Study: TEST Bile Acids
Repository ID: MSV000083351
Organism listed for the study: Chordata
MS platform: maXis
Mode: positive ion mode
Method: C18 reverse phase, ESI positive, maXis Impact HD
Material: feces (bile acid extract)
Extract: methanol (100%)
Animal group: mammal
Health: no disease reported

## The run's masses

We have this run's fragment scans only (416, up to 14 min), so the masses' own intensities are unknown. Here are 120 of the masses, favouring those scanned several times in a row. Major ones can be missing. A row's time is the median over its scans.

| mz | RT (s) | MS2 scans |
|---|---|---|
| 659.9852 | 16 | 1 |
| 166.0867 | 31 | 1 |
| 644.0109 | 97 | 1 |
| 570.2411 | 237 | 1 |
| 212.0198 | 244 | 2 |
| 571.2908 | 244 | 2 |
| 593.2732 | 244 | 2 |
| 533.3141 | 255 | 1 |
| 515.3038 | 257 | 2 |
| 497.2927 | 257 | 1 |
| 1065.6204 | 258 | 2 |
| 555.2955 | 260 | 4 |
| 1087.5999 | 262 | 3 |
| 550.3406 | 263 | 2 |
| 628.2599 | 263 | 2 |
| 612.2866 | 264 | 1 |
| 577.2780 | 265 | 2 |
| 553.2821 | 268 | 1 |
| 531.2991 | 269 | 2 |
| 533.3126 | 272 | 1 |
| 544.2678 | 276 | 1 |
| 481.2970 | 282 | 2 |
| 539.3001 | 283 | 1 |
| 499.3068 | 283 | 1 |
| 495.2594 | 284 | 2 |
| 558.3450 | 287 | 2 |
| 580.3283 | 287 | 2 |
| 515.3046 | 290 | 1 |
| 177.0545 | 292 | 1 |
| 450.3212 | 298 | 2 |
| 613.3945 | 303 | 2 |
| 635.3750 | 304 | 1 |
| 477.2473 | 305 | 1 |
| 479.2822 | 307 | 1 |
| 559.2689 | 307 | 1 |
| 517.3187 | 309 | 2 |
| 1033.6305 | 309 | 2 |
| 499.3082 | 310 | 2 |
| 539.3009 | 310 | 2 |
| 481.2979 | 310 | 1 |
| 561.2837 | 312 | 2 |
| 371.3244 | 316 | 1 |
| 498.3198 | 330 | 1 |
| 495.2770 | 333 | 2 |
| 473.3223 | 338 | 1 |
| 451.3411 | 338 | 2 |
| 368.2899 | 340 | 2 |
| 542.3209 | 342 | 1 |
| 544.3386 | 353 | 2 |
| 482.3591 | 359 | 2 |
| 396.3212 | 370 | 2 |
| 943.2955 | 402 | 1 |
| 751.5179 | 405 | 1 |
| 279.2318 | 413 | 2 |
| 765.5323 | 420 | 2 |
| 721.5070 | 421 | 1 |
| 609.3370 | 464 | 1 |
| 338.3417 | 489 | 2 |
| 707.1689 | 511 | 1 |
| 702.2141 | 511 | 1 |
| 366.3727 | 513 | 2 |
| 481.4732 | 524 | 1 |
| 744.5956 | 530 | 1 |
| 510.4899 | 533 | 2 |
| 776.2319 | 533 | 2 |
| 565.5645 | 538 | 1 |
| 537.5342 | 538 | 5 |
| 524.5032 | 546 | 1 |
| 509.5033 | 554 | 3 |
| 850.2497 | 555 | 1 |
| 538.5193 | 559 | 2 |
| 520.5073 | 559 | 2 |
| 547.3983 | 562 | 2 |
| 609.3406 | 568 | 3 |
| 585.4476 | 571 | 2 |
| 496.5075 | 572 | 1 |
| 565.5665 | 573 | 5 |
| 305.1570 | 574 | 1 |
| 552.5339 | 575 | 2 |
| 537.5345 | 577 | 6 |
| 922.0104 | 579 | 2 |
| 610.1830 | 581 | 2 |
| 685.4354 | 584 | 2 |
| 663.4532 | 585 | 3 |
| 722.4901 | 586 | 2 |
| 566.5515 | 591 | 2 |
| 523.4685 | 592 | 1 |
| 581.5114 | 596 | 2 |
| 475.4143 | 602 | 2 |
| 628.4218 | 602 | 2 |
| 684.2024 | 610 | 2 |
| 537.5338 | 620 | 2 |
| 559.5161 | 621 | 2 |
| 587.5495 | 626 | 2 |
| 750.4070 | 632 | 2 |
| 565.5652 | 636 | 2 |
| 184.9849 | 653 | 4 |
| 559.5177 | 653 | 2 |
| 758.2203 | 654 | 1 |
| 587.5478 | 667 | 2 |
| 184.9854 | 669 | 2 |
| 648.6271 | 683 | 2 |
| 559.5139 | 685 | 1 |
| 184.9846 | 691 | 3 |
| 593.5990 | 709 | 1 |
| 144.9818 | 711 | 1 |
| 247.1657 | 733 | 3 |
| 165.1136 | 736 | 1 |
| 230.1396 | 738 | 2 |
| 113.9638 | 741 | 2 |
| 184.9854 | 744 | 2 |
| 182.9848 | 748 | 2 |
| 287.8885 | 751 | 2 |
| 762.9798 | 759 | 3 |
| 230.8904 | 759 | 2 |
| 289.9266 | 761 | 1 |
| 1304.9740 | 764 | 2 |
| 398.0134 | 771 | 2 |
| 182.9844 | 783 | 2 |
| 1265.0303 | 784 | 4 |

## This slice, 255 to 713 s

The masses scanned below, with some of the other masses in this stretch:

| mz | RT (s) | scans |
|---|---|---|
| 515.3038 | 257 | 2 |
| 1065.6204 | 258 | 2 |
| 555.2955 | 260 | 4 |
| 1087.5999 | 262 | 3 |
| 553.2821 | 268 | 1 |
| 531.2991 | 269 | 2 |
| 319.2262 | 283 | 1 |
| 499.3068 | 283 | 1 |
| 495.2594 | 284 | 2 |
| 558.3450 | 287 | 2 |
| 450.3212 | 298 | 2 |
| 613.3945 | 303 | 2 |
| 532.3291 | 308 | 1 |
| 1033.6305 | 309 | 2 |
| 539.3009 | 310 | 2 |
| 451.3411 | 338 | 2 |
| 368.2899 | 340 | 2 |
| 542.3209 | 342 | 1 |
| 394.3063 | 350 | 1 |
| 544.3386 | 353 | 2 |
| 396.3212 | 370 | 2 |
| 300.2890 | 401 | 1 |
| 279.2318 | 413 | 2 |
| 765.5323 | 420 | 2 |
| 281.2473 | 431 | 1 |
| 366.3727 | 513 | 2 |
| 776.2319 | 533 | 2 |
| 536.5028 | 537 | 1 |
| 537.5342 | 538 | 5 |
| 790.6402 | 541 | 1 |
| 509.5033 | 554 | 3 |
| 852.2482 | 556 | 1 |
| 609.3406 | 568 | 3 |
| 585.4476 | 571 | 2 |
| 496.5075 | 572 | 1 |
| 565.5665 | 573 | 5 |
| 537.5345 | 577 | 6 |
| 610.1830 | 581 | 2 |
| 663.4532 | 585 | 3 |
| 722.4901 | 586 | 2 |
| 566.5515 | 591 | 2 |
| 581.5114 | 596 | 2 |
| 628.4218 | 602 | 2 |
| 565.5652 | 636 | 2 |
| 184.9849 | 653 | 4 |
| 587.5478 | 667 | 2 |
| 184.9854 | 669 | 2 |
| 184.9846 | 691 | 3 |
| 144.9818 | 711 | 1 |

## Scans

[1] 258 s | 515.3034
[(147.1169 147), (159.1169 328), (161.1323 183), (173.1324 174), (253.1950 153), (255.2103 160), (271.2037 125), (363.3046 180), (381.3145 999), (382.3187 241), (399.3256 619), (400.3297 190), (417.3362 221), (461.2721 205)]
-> Ion C27H47O7S+, likely [M+H]+ of C27H46O7S; structure open.

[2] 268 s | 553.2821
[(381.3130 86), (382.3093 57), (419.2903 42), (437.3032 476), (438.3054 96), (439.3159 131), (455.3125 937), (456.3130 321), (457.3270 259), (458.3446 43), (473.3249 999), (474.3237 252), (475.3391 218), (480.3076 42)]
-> Ion C27H46NaO8S+, likely [M+Na]+ of C27H46O8S; structure open.

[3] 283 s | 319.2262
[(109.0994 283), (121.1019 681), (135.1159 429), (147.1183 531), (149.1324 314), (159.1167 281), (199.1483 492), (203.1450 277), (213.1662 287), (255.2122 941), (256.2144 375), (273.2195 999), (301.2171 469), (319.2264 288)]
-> By mass alone: 159.1167 C12H15+, 149.1324 C11H17+.

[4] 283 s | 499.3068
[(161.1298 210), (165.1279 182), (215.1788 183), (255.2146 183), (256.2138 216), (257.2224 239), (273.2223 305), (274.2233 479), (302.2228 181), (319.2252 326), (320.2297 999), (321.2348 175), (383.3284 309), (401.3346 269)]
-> Unassigned.

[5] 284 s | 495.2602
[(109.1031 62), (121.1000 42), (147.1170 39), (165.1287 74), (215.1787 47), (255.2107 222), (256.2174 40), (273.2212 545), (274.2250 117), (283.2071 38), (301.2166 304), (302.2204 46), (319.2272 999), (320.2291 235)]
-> Tentative composition C26H39O9+.
Fragment ions: 319.2272: C20H31O3+; 301.2166: C20H29O2+; 273.2212: C19H29O+; 255.2107: C19H27+; 215.1787: C16H23+; 121.1000: C9H13+
Chance of each structure for C26H38O9 [M+H]+: CC12CCC3C(CCC4C(C)(C(=O)OC5OC(C(=O)O)C(O)C(O)C5O)CCCC34C)(CC1=O)C2 (in silico) (0.11); none of these (0.89)

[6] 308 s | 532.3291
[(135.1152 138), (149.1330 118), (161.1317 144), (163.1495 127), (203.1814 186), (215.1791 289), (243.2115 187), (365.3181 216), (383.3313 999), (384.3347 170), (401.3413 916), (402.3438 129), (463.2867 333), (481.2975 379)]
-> Tentative composition C27H50NO7S+. This ion alone may not settle the call.

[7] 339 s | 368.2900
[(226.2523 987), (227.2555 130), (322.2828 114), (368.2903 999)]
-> Tentative formulas, best first: C20H38N3O3+ 0.39.

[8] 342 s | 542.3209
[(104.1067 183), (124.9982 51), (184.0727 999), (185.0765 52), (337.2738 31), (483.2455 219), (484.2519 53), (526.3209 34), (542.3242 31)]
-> Tentative composition C26H50NNaO7P+. Likely class: Glycerophospholipids.
Fragment ions: 542.3242: precursor; 104.1067: C5H14NO+

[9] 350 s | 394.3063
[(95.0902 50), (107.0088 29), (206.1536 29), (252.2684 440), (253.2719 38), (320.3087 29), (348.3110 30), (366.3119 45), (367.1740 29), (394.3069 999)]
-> Precursor loses CO to 366.3119. Tentative formulas, best first: C20H45NO4P+ 0.27; C22H40N3O3+ 0.18.

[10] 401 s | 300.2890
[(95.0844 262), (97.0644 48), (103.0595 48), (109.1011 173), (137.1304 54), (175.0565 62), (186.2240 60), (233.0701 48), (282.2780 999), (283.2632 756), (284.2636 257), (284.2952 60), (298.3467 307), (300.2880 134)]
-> Tentative composition C18H38NO2+. This spectrum alone may not be enough to confirm it.
Fragment ions: 300.2880: precursor; 283.2632: C18H35O2+; 282.2780: C18H36NO+; 109.1011: C8H13+; 97.0644: C6H9O+

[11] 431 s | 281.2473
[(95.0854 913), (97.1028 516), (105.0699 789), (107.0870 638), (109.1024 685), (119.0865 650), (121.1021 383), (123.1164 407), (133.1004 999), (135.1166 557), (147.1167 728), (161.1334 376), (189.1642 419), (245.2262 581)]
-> Precursor loses 2 H2O to 245.2262. By mass alone: 135.1166 C10H15+, 123.1164 C9H15+, 95.0854 C7H11+.

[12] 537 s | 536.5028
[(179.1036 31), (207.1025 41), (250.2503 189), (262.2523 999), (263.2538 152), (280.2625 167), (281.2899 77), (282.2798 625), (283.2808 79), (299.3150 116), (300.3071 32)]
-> Tentative composition C34H66NO3+. This spectrum alone may not be enough to confirm it.
Fragment ions: 280.2625: C18H34NO+; 262.2523: C18H32N+

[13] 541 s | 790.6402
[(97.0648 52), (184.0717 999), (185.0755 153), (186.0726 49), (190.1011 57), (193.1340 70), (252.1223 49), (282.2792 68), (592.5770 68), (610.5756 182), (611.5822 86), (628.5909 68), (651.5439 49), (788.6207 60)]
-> Precursor loses C6H12O6 to 610.5756. By mass alone: 97.0648 C6H9O+.

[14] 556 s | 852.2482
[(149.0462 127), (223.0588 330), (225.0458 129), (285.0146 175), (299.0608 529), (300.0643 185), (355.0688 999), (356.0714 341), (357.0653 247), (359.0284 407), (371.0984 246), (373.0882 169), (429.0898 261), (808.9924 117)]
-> Reads as siloxane background ion.

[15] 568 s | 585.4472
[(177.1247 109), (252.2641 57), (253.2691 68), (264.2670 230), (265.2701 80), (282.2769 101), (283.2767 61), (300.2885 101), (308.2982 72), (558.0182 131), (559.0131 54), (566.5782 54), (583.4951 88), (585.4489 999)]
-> Unassigned.

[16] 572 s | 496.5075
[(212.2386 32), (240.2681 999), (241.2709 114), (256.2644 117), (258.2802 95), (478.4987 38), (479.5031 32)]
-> Tentative composition C32H66NO2+.
Fragment ions: 240.2681: C16H34N+

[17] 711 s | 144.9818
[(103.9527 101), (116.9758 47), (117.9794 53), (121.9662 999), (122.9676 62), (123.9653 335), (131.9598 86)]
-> Reads as inorganic or metal-containing ion.

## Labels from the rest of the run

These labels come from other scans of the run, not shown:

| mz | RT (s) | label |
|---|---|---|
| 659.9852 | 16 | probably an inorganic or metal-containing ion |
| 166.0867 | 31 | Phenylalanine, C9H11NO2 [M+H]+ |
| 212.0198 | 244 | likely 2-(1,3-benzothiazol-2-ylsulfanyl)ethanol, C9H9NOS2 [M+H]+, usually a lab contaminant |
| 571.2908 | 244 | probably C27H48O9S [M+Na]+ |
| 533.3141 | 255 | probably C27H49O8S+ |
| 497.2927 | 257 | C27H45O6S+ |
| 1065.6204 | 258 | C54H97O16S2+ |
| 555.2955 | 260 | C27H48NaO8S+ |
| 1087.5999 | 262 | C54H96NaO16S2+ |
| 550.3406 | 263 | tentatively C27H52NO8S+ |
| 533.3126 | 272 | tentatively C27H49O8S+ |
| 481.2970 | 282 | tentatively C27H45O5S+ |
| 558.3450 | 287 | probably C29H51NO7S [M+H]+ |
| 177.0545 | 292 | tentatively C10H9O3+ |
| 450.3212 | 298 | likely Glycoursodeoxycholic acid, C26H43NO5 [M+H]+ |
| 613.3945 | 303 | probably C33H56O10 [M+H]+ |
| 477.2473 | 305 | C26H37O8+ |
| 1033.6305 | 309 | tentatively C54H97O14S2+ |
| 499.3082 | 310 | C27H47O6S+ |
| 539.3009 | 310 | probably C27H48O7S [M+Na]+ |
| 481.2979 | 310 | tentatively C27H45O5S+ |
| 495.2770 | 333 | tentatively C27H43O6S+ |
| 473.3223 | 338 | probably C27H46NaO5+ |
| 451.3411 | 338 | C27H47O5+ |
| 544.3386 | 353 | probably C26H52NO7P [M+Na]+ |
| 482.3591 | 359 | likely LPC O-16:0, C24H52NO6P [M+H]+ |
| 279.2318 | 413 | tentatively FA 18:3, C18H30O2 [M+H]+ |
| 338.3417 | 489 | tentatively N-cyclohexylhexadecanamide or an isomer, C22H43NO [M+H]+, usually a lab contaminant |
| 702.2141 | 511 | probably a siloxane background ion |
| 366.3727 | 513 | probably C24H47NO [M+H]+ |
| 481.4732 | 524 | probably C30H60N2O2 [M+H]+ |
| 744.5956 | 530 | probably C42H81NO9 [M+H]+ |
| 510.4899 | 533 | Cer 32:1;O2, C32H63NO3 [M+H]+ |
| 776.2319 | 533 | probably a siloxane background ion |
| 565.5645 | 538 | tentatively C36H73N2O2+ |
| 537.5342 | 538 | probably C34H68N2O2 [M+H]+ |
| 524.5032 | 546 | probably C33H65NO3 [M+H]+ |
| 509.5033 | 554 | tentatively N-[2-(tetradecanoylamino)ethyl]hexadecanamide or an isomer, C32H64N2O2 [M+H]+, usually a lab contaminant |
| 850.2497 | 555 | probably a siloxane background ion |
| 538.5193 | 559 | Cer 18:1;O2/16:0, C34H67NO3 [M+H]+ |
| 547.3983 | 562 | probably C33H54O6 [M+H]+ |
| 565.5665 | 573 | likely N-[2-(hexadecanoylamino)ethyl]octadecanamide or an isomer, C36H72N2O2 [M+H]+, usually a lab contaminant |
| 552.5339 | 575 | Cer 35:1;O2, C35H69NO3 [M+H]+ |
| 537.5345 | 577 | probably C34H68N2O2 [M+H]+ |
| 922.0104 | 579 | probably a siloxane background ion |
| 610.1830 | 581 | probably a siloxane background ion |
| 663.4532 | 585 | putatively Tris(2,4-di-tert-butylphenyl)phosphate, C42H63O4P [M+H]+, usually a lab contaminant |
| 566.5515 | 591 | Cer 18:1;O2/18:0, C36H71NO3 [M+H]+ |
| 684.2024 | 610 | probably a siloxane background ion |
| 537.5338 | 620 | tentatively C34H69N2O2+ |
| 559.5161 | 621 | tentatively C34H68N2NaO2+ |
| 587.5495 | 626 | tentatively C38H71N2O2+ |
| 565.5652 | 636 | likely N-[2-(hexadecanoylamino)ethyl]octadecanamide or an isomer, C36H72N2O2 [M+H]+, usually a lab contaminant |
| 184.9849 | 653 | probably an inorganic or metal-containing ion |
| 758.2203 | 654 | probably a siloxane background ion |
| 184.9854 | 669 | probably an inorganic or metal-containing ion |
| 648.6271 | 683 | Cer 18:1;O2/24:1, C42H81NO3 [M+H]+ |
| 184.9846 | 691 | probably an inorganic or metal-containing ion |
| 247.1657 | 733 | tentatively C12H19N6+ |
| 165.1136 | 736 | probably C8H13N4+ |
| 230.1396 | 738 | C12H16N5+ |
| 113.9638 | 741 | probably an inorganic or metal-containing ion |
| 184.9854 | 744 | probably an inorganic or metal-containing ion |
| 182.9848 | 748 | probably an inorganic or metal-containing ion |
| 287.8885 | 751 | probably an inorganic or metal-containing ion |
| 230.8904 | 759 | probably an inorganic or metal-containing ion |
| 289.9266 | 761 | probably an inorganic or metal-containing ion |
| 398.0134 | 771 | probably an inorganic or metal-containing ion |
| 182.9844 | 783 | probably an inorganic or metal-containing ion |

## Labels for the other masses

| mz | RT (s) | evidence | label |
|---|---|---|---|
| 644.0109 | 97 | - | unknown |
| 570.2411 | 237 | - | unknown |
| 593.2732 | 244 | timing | probably [M+2Na-H]+ of the molecule that gives 571.2908 (C27H48O9S) |
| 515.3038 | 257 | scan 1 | probably C27H46O7S [M+H]+ |
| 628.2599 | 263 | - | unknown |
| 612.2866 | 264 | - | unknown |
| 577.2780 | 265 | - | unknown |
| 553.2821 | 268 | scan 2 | probably C27H46O8S [M+Na]+ |
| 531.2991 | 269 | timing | probably [M+H]+ of the molecule that gives 553.2821 (C27H46O8S) |
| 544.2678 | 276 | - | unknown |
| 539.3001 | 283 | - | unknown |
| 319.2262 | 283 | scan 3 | unknown |
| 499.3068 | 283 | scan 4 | unknown |
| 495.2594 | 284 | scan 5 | tentatively C26H39O9+ |
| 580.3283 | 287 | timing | probably [M+Na]+ of the molecule that gives 558.3450 (C29H51NO7S) |
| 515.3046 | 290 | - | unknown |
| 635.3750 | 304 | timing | probably [M+Na]+ of the molecule that gives 613.3945 (C33H56O10) |
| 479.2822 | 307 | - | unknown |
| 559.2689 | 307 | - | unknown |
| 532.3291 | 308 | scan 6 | tentatively C27H50NO7S+ |
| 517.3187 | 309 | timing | probably [M+H]+ of the molecule that gives 539.3009 (C27H48O7S) |
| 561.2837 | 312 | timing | probably [M+2Na-H]+ of the molecule that gives 539.3009 (C27H48O7S) |
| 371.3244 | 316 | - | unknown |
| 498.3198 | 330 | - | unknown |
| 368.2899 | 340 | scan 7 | unknown |
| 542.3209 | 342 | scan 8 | tentatively C26H50NNaO7P+ |
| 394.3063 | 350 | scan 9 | unknown |
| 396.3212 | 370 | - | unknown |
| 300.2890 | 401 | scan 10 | tentatively C18H38NO2+ |
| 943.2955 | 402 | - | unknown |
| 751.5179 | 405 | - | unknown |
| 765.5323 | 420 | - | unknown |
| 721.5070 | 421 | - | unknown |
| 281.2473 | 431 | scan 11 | unknown |
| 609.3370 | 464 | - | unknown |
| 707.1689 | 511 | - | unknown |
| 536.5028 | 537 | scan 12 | tentatively C34H66NO3+ |
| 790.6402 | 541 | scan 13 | unknown |
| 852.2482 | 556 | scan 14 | probably a siloxane background ion |
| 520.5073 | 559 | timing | probably [M+H-H2O]+ of the molecule that gives 538.5193 (Cer 18:1;O2/16:0) |
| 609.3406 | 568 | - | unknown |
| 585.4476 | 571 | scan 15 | unknown |
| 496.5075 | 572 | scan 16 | tentatively C32H66NO2+ |
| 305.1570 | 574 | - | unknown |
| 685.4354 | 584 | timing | probably [M+Na]+ of the molecule that gives 663.4532 (putatively Tris(2,4-di-tert-butylphenyl)phosphate), usually a lab contaminant |
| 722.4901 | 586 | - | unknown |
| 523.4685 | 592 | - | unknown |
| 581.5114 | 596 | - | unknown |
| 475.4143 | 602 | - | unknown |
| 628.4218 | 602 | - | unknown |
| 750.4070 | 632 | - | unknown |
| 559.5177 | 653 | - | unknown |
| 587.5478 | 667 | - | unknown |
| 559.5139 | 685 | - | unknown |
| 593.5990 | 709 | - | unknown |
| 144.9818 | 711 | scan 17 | probably an inorganic or metal-containing ion |
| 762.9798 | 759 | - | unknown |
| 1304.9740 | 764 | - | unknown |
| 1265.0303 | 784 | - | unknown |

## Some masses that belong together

- At 244 s, 2 masses probably come from one molecule, C27H48O9S: 571.2908 [M+Na]+ and 593.2732 [M+2Na-H]+.
- At 268 s, 2 masses probably come from one molecule, C27H46O8S: 553.2821 [M+Na]+ and 531.2991 [M+H]+.
- At 287 s, 2 masses probably come from one molecule, C29H51NO7S: 558.3450 [M+H]+ and 580.3283 [M+Na]+.
- At 303 s, 2 masses probably come from one molecule, C33H56O10: 613.3945 [M+H]+ and 635.3750 [M+Na]+.
- At 310 s, 3 masses probably come from one molecule, C27H48O7S: 539.3009 [M+Na]+, 517.3187 [M+H]+ and 561.2837 [M+2Na-H]+.
- At 559 s, 2 masses probably come from one molecule, Cer 18:1;O2/16:0 (C34H67NO3): 538.5193 [M+H]+ and 520.5073 [M+H-H2O]+.
- At 585 s, 2 masses probably come from one molecule, putatively Tris(2,4-di-tert-butylphenyl)phosphate (C42H63O4P), usually a lab contaminant: 663.4532 [M+H]+ and 685.4354 [M+Na]+.